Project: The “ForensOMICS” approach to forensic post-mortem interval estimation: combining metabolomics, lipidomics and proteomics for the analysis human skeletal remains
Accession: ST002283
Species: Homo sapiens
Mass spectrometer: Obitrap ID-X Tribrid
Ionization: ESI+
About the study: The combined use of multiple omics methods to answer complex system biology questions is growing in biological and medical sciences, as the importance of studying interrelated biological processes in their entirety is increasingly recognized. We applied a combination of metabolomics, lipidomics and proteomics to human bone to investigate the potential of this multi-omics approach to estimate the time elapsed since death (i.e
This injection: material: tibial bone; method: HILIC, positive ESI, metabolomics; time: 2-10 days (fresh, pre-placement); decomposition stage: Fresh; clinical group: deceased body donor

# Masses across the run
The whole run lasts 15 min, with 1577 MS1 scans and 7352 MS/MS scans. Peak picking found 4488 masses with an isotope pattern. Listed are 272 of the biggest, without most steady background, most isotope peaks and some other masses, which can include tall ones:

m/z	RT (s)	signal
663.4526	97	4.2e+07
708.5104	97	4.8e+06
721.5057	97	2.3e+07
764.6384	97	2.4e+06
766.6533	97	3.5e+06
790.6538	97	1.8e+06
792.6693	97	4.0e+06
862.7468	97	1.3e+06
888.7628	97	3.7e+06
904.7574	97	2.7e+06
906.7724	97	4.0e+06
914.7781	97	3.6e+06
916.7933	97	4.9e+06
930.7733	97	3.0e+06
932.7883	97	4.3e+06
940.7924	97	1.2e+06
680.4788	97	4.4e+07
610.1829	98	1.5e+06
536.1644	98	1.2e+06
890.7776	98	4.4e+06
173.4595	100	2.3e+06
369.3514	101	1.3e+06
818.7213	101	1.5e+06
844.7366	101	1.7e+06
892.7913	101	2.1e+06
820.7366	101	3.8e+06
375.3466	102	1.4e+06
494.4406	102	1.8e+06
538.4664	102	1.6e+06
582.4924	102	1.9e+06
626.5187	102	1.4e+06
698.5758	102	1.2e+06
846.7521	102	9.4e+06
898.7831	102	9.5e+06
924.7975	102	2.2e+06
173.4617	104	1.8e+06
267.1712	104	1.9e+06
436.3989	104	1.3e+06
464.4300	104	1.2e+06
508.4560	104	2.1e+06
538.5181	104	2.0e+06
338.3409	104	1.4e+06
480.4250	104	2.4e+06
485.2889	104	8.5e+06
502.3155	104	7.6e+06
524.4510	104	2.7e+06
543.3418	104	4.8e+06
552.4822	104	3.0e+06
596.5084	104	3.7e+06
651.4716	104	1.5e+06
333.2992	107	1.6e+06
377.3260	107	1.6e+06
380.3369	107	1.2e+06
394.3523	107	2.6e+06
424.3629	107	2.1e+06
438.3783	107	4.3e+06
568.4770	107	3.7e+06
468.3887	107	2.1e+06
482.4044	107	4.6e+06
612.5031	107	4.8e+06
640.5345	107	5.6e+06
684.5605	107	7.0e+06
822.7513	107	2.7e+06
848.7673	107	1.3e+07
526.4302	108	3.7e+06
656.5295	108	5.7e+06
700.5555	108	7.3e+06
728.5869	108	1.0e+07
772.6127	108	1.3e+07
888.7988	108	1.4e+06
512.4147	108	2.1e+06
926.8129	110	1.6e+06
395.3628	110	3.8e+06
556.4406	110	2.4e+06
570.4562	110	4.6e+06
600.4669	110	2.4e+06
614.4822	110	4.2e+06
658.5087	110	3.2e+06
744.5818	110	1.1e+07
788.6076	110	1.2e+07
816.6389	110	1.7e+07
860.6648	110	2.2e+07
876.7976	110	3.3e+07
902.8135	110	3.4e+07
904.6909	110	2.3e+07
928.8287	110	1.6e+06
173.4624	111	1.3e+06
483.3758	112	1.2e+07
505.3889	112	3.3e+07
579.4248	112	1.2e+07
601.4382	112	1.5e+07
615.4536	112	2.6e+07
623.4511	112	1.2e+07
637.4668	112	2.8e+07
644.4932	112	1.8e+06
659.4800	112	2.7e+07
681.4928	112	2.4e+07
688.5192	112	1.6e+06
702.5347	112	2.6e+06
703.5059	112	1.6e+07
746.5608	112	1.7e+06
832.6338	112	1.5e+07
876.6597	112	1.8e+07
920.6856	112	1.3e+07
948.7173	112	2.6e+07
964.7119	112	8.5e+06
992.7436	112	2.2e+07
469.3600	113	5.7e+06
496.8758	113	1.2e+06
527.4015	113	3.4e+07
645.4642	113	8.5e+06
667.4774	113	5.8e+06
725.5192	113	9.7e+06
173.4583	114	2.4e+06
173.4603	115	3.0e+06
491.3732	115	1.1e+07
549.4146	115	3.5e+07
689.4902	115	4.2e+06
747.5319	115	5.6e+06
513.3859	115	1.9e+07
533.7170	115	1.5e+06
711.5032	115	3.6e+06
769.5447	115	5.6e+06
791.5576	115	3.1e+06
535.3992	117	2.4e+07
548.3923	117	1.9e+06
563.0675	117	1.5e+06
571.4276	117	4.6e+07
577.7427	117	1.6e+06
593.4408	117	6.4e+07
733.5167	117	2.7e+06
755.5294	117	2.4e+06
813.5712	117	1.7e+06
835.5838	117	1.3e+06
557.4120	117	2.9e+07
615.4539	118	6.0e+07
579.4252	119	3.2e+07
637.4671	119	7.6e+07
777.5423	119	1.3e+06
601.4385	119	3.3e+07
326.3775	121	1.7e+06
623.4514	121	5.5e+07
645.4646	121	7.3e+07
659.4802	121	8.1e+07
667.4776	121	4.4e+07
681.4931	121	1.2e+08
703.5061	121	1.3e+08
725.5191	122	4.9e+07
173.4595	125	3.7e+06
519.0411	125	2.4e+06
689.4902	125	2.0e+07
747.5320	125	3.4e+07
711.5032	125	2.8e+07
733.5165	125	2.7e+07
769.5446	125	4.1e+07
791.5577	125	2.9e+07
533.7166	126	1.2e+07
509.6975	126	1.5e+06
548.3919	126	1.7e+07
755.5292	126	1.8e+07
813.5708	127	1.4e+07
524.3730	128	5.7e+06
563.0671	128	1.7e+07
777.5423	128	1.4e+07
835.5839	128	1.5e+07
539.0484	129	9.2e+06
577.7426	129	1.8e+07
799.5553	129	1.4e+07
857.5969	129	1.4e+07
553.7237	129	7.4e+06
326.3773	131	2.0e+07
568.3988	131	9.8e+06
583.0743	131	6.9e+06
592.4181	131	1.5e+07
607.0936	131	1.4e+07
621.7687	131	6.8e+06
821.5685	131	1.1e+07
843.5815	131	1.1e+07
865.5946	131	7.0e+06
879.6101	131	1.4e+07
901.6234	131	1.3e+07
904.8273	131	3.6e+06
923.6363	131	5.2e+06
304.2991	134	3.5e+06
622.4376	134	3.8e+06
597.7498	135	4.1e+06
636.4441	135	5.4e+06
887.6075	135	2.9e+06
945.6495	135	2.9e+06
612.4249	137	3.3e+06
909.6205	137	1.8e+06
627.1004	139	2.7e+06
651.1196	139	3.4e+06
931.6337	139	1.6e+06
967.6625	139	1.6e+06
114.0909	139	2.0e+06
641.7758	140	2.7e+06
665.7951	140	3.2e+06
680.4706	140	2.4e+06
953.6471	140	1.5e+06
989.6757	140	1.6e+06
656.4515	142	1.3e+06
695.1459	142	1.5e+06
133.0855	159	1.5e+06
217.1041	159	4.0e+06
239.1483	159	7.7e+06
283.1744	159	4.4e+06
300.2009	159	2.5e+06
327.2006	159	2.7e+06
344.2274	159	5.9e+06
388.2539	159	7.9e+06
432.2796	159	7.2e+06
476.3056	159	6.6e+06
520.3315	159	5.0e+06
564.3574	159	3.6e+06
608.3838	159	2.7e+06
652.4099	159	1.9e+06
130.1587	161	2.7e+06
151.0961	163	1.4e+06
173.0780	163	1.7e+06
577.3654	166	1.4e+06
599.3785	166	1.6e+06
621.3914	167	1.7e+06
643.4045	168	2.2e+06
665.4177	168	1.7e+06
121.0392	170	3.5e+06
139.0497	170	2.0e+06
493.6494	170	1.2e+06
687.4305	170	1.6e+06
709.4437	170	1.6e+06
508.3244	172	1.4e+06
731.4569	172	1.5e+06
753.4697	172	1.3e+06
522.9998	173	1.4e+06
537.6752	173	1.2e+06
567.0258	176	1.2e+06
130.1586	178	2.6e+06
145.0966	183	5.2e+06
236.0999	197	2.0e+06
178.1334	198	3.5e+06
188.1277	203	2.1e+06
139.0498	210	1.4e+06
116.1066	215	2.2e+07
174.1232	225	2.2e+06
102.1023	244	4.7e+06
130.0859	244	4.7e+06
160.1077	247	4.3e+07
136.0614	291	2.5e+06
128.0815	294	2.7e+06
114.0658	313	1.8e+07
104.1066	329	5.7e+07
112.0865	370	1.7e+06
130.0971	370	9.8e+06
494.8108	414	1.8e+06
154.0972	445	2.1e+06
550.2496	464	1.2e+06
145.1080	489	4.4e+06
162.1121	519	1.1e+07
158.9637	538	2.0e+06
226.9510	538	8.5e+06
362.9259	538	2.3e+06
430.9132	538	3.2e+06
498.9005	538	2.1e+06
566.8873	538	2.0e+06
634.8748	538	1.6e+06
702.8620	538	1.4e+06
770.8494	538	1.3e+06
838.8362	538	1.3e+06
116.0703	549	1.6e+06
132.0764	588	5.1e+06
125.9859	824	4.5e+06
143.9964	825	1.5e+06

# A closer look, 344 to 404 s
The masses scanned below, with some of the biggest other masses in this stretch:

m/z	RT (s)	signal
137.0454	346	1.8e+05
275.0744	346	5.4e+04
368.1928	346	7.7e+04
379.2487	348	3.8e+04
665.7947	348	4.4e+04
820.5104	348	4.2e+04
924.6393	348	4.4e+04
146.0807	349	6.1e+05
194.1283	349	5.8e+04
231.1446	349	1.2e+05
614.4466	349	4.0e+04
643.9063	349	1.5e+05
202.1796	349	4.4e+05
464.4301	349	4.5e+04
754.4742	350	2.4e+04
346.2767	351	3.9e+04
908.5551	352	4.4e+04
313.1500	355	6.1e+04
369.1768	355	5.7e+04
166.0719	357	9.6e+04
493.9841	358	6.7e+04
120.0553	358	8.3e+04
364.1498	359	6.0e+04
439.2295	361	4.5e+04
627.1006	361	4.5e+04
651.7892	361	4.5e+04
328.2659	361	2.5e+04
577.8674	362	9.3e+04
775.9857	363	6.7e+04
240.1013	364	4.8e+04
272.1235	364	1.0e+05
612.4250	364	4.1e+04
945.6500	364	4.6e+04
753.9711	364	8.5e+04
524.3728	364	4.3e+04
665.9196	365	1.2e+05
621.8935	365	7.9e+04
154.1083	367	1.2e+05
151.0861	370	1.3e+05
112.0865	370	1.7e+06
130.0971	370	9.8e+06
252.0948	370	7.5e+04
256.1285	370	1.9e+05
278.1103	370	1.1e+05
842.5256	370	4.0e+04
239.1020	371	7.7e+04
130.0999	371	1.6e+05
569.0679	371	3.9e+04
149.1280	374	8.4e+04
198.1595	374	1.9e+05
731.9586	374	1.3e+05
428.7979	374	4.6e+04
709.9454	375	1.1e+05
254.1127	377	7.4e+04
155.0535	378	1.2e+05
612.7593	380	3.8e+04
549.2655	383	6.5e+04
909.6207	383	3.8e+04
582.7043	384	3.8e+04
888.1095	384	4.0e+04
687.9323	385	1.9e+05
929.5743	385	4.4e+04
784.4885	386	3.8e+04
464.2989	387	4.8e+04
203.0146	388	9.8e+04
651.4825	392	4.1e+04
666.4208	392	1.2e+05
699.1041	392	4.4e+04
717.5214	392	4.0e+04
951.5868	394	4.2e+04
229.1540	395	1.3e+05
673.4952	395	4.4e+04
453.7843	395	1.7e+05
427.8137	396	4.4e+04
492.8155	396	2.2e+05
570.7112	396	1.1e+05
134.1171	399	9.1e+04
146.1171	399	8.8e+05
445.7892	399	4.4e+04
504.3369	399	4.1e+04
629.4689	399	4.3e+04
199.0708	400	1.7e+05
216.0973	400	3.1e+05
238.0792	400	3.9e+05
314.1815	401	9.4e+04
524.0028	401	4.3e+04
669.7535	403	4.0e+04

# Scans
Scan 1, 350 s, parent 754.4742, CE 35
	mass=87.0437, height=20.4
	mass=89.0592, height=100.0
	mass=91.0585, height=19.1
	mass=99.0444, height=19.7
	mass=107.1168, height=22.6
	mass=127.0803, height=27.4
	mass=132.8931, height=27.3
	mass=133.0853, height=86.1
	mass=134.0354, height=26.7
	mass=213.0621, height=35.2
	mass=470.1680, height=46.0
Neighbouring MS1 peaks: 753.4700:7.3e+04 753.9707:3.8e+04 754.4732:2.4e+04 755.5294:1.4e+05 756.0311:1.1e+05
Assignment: No annotation. The spectrum may be mixed.

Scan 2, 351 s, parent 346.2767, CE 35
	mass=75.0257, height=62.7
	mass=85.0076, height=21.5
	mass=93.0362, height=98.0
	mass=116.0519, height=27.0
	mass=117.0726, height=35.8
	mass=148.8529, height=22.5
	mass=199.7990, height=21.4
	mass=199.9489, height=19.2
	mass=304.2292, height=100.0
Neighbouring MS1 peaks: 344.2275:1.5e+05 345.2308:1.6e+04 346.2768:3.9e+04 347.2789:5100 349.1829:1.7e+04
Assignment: Losses from the precursor: C3H6 to 304.2292. Ranked ion formulas (unconfirmed): C19H40NO2S+ 0.14.

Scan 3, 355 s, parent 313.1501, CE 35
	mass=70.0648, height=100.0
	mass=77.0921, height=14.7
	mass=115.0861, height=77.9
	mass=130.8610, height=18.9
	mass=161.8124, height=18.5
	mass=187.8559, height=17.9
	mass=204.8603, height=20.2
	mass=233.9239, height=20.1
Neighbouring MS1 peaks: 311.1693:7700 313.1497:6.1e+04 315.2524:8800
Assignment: Likely formula C13H20N4O5 ([M+H]+, ion C13H21N4O5+). This scan alone may not settle the call.
Fragment ions: 70.0648: C4H8N+ | 115.0861: C5H11N2O+ loss of C8H10N2O4

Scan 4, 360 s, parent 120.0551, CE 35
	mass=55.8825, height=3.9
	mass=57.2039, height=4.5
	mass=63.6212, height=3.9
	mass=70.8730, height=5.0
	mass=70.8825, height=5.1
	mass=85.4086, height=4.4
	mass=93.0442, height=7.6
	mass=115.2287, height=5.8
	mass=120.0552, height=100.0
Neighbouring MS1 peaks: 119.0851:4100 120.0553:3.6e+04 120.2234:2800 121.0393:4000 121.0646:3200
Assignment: Composition C6H6N3+; not identified further. This scan alone may not settle the call.

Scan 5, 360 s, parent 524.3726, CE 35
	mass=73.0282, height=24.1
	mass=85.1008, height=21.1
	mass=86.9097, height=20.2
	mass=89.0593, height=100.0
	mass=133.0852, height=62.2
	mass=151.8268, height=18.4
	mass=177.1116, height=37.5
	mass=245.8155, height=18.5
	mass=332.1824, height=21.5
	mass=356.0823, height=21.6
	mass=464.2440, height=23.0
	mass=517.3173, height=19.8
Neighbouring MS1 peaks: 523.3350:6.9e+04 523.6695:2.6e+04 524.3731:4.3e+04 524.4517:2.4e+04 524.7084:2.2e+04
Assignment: Unassigned. The spectrum may be mixed.

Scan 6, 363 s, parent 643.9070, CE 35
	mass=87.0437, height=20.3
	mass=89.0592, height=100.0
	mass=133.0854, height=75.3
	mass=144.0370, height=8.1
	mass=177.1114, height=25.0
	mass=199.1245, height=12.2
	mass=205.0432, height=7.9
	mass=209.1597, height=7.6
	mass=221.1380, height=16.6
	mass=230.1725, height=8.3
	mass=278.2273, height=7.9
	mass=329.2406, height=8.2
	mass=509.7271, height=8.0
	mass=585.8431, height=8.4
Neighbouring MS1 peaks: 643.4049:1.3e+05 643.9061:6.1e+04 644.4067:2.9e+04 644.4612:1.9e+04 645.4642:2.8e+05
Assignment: Unknown. The spectrum may be mixed.

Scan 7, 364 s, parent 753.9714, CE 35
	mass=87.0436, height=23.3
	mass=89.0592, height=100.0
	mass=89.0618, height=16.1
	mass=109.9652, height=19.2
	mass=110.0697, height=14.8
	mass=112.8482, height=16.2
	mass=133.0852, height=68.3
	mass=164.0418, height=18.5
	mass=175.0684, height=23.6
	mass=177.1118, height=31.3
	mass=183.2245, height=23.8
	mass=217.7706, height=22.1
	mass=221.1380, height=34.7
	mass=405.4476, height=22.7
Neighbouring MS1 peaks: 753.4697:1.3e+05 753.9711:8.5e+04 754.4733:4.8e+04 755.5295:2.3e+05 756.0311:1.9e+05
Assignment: No confident match or formula. The spectrum may be mixed.

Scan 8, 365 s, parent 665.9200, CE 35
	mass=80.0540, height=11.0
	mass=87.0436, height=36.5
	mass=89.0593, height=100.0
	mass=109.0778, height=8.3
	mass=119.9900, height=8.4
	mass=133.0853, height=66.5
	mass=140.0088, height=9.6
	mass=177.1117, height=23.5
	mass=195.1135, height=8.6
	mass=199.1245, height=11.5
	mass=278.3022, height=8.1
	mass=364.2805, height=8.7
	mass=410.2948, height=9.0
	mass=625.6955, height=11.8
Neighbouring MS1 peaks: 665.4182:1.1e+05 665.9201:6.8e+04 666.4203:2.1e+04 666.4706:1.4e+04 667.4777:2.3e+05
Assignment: No confident match or formula. The spectrum may be mixed.

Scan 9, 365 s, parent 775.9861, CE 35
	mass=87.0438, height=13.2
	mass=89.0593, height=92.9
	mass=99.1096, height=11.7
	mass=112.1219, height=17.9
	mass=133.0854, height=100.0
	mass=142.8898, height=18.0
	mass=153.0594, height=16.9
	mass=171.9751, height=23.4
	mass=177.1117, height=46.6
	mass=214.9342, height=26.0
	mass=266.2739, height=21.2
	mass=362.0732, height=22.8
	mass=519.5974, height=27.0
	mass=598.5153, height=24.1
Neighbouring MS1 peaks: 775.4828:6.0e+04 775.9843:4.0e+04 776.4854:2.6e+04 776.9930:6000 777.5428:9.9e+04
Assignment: Unassigned. The spectrum may be mixed.

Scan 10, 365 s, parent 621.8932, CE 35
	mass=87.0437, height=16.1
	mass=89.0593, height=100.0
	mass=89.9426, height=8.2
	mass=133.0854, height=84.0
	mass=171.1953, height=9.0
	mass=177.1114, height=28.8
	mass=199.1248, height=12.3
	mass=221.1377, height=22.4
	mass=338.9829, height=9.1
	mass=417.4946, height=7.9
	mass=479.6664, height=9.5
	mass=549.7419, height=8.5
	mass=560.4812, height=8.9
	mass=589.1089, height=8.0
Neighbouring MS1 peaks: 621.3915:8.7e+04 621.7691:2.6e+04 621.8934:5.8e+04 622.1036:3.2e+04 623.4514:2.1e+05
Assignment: Unknown. The spectrum may be mixed.

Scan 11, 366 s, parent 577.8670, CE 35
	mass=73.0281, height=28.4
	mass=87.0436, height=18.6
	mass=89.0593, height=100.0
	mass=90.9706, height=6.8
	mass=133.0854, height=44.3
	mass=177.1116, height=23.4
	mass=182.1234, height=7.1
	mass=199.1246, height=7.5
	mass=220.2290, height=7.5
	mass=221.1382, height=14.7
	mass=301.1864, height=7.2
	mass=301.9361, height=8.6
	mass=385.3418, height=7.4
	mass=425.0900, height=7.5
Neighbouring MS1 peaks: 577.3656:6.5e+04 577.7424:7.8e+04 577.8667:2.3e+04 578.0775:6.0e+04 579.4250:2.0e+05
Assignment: No confident match or formula. The spectrum may be mixed.

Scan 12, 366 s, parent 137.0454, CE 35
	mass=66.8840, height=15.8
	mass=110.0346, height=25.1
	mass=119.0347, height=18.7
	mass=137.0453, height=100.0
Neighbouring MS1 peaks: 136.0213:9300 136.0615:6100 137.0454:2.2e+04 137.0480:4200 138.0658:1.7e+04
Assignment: [M+H]+ of C5H4N4O; best candidate, uncertain: Allopurinol, Oc1ncnc2n[nH]cc12. Likely class: Pyrazolopyrimidines.
Fragment ions: 110.0346: C4H4N3O+ loss of HCN | 119.0347: C5H3N4+ loss of H2O | 137.0453: C5H5N4O+ precursor
Candidates for C5H4N4O [M+H]+, with the chance of each: Allopurinol, Oc1ncnc2n[nH]cc12 (50%) | Hypoxanthine, Oc1ncnc2nc[nH]c12 (5%) | 4-amino-1H-imidazole-5-carbonyl cyanide, N#CC(=O)c1[nH]cnc1N (3%) | not listed (42%)

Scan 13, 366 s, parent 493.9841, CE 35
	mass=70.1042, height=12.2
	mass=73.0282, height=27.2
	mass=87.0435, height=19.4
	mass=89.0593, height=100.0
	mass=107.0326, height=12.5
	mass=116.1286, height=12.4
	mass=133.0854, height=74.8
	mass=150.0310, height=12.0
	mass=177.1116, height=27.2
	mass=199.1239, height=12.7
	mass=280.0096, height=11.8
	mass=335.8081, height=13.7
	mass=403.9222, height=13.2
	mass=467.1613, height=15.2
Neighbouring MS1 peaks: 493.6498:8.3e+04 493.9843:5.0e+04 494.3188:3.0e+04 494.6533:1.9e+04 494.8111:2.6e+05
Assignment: No annotation. The spectrum may be mixed.

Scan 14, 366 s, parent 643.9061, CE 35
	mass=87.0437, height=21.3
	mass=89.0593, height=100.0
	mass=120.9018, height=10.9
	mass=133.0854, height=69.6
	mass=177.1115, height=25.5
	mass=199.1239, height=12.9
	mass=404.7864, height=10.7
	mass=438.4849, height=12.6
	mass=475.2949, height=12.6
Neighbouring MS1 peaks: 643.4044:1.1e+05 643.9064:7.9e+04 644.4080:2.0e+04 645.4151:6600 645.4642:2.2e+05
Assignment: No annotation. The spectrum may be mixed.

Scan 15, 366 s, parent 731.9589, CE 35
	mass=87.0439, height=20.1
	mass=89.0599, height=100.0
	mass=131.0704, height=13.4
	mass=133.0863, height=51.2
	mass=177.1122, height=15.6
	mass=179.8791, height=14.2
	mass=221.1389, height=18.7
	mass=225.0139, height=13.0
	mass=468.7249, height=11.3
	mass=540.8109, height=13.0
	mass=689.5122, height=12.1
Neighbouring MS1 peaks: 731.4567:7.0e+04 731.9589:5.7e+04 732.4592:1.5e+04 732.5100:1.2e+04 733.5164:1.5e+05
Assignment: Unknown. The spectrum may be mixed.

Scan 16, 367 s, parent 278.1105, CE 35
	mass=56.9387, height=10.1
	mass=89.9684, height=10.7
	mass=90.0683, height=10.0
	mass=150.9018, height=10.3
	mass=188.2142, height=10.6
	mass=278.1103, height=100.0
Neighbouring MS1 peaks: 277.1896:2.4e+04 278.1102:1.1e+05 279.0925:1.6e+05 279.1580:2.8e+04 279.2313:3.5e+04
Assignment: Composition C11H17N3NaO4+; not identified further. Another ion of the same compound would help confirm this.

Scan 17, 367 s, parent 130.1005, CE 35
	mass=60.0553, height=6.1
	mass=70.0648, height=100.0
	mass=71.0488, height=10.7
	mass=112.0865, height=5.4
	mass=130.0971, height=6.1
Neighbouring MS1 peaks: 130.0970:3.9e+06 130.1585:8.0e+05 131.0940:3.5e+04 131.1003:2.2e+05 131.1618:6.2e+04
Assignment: Unassigned. The spectrum may be mixed.

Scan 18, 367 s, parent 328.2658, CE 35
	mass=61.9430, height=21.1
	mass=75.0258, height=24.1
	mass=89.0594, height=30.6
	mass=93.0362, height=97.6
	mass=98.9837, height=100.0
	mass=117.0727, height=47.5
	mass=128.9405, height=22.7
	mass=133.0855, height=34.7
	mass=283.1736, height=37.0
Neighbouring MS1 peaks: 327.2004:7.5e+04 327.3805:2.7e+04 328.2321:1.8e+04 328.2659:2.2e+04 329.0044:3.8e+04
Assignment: Not annotated. The spectrum may be mixed.

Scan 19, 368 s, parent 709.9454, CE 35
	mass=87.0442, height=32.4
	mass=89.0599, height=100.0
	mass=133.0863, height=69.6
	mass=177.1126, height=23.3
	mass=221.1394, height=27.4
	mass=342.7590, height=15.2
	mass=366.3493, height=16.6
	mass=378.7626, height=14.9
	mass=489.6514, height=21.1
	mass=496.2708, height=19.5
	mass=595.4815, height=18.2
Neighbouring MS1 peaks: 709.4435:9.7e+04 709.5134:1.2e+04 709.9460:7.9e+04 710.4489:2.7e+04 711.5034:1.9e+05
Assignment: Unknown. The spectrum may be mixed.

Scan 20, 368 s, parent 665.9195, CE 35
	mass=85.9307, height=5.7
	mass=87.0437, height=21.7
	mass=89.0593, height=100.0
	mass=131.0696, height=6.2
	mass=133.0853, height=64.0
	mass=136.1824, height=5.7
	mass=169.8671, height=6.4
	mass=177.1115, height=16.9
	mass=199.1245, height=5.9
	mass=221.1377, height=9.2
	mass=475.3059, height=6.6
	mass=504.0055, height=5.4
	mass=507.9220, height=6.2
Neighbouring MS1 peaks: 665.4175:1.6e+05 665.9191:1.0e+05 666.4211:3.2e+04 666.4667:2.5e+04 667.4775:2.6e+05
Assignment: No confident match or formula. The spectrum may be mixed.

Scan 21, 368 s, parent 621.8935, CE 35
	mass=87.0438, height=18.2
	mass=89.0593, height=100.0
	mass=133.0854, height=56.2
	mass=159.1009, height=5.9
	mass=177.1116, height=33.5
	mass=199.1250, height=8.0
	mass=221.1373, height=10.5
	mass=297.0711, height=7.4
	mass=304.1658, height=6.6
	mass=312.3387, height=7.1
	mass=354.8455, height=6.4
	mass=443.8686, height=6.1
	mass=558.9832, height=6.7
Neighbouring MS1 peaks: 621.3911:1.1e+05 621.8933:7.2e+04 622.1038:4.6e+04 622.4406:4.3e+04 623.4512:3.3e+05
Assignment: Unknown. The spectrum may be mixed.

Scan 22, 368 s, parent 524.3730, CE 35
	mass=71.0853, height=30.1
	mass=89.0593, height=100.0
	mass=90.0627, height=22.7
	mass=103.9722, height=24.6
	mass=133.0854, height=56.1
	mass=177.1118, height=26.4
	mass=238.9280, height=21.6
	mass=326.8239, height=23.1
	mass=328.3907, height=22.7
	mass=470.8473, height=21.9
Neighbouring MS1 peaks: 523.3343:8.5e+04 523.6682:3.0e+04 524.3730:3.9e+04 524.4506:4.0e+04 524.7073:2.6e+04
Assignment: Unknown. The spectrum may be mixed.

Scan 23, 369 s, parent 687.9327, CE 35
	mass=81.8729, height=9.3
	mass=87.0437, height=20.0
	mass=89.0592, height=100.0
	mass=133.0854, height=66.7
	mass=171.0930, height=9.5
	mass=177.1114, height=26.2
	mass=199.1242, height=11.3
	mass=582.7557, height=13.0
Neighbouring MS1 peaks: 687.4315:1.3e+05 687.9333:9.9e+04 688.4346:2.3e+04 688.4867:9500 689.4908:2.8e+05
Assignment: Not annotated. The spectrum may be mixed.

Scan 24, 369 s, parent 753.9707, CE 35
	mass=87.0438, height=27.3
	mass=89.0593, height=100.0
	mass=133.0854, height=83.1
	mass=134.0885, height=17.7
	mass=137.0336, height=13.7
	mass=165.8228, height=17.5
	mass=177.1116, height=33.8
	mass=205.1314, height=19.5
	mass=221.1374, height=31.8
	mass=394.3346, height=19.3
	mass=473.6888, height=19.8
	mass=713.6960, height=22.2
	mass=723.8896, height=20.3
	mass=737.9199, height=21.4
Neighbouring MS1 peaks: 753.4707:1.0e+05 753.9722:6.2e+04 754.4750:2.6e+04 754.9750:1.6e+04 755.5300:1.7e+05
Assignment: No annotation. The spectrum may be mixed.

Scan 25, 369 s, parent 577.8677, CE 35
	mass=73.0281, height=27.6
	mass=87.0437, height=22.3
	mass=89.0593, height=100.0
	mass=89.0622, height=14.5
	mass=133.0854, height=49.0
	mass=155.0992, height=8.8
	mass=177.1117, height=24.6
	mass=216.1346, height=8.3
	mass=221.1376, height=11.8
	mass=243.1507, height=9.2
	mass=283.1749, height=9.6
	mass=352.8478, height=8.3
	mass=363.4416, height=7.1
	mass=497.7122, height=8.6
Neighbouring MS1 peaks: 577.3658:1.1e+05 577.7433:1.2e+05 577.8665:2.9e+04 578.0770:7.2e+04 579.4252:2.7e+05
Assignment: No annotation. The spectrum may be mixed.

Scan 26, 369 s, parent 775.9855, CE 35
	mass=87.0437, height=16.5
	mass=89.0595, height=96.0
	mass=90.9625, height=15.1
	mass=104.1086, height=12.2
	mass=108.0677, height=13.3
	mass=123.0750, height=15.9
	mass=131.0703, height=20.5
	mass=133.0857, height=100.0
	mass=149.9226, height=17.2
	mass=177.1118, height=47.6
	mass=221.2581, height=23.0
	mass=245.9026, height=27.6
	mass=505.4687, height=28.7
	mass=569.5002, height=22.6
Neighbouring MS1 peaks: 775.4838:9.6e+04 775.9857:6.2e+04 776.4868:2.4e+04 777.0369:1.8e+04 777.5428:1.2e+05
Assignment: No confident match or formula. The spectrum may be mixed.

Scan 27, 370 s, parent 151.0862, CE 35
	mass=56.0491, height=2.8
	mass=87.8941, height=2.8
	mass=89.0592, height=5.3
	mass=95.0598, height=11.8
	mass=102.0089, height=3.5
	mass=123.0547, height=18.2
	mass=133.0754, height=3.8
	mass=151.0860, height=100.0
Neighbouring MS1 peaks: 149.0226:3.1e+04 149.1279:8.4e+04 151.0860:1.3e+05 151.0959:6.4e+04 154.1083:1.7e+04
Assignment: Likely formula C8H10N2O ([M+H]+, ion C8H11N2O+).
Fragment ions: 56.0491: C3H6N+ loss of C5H5NO | 95.0598: C5H7N2+ loss of C3H4O | 123.0547: C6H7N2O+ loss of C2H4 | 133.0754: C8H9N2+ loss of H2O | 151.0860: C8H11N2O+ precursor

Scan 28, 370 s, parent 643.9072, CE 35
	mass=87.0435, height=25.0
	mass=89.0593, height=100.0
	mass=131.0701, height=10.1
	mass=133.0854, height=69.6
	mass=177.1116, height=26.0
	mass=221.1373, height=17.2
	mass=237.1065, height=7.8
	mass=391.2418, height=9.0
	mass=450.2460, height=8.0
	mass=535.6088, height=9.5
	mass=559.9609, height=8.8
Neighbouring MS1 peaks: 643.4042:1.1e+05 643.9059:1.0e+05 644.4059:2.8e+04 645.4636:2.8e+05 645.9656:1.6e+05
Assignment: Unknown. The spectrum may be mixed.

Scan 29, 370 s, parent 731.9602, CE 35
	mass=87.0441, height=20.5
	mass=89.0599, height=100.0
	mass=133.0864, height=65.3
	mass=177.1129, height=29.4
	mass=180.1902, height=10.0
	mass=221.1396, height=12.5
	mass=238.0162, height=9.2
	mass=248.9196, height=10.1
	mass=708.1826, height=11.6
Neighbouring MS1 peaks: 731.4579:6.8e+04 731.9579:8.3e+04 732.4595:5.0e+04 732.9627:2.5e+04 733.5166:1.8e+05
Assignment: No confident match or formula. The spectrum may be mixed.

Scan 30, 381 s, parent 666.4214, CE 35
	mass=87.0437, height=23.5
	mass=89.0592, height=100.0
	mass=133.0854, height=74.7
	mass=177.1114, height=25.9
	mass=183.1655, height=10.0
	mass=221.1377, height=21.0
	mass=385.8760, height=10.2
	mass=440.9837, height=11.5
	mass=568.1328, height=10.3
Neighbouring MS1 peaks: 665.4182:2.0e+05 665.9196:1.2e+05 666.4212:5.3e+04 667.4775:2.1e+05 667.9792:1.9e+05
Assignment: Likely formula C29H60O15 ([M+NH4]+, ion C29H64NO15+). Likely class: Organooxygen compounds. The spectrum may be mixed.
Fragment ions: 87.0437: C4H7O2+ | 89.0592: C4H9O2+ | 133.0854: C6H13O3+ | 177.1114: C8H17O4+ | 221.1377: C10H21O5+
Candidates for C29H60O15 [M+NH4]+, with the chance of each: COCCOCCOCCOCCOCCOCCOCCOCCOCCOCCOCCOCCOCCOCCO (16%) | OCCOCCOCCOCCOCCOCCOCCCOCCOCCOCCOCCOCCOCCOCCO (in silico) (6%) | not listed (78%)

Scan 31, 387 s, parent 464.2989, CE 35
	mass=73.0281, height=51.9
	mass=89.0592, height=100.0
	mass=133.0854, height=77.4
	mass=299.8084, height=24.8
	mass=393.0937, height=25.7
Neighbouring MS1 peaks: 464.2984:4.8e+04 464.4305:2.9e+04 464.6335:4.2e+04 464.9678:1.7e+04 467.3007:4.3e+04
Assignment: Ranked ion formulas (unconfirmed): C26H42NO6+ 0.42. The spectrum may be mixed.

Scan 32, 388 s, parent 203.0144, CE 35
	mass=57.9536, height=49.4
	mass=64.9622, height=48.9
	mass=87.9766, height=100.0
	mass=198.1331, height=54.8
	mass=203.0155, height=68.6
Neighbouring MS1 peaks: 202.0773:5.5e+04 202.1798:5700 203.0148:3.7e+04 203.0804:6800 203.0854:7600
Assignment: Reads as inorganic or metal-containing ion.

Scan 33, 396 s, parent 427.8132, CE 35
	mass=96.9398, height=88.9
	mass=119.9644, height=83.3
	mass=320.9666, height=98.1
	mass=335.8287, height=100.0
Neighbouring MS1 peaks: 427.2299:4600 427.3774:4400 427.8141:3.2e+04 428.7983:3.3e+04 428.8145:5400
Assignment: Reads as inorganic or metal-containing ion.

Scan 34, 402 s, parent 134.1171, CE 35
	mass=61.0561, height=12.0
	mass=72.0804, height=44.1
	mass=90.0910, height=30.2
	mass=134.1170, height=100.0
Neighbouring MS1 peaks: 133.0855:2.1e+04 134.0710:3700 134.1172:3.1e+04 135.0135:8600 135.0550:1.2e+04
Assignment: Likely formula C6H15NO2 ([M+H]+, ion C6H16NO2+).
Fragment ions: 72.0804: C4H10N+ loss of C2H6O2 | 90.0910: C4H12NO+ loss of C2H4O | 134.1170: C6H16NO2+ precursor
Candidates for C6H16NO2 [M]+, with the chance of each: bis(2-hydroxyethyl)-dimethylazanium, C[N+](C)(CCO)CCO (7%) | 1-hydroxyethyl-(2-hydroxyethyl)-dimethylazanium, CC(O)[N+](C)(C)CCO (5%) | not listed (88%)

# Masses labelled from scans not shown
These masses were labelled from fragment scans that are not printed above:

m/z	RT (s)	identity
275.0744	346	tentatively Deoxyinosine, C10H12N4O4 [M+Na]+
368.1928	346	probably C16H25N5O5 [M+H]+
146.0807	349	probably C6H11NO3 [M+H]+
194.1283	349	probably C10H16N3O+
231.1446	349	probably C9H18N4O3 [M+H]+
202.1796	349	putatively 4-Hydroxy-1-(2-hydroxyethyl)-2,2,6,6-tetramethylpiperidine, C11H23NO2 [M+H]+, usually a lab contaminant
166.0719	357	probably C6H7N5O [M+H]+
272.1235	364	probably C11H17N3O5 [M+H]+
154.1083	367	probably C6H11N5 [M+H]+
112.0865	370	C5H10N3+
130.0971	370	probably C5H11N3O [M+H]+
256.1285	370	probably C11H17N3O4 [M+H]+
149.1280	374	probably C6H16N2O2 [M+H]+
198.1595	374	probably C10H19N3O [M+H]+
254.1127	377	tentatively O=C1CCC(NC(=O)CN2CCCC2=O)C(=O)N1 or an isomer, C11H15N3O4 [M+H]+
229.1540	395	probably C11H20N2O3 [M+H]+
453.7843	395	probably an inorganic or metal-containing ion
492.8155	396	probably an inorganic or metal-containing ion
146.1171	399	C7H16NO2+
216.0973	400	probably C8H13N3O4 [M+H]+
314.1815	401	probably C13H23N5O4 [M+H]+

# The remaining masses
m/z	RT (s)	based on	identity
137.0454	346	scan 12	tentatively Allopurinol, C5H4N4O [M+H]+
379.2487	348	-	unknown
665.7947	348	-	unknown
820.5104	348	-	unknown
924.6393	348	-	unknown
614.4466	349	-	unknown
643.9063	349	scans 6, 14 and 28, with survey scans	probably an isotope peak of 643.4046
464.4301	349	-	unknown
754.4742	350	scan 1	unknown
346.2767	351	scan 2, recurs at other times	unknown (perhaps background, or a peak's tail)
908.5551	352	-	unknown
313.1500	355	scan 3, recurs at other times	probably C13H20N4O5 [M+H]+ (perhaps background, or a peak's tail)
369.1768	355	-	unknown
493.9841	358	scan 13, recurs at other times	unknown (perhaps background, or a peak's tail)
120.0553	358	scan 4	probably C6H6N3+
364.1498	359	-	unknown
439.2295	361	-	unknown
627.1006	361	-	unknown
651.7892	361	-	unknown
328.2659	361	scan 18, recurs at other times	unknown (perhaps background, or a peak's tail)
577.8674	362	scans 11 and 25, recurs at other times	unknown (perhaps background, or a peak's tail)
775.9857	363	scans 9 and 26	unknown
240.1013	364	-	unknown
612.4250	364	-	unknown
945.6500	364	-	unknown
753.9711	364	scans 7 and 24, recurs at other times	unknown (perhaps background, or a peak's tail)
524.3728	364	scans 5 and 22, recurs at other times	unknown (perhaps background, or a peak's tail)
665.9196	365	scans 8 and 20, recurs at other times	unknown (perhaps background, or a peak's tail)
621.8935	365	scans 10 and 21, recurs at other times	unknown (perhaps background, or a peak's tail)
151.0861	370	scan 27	probably C8H10N2O [M+H]+
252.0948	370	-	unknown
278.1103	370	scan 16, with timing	probably [M+Na]+ of the molecule that gives 256.1285 (C11H17N3O4)
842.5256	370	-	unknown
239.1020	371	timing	probably [M+H-NH3]+ of the molecule that gives 256.1285 (C11H17N3O4)
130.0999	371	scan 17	unknown
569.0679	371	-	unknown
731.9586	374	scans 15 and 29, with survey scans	probably an isotope peak of 731.4571
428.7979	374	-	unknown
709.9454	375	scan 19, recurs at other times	unknown (perhaps background, or a peak's tail)
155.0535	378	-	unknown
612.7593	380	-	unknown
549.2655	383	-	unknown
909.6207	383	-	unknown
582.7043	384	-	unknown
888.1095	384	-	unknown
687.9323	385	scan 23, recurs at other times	unknown (perhaps background, or a peak's tail)
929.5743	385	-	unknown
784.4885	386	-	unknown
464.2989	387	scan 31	unknown
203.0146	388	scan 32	probably an inorganic or metal-containing ion
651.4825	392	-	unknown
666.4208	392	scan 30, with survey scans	probably an isotope peak of 665.4178, and not the ion that its scan alone suggests
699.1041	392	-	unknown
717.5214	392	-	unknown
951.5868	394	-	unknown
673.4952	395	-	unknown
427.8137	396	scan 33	probably an inorganic or metal-containing ion
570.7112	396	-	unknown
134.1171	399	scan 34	probably C6H15NO2 [M+H]+
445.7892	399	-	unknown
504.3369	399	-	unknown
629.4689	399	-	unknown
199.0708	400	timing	probably [M+H-NH3]+ of the molecule that gives 216.0973 (C8H13N3O4)
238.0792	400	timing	probably [M+Na]+ of the molecule that gives 216.0973 (C8H13N3O4)
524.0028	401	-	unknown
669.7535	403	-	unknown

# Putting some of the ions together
- At 370 s, 3 masses probably come from one molecule, C11H17N3O4: 256.1285 [M+H]+, 278.1103 [M+Na]+ and 239.1020 [M+H-NH3]+.
- At 400 s, 3 masses probably come from one molecule, C8H13N3O4: 216.0973 [M+H]+, 238.0792 [M+Na]+ and 199.0708 [M+H-NH3]+.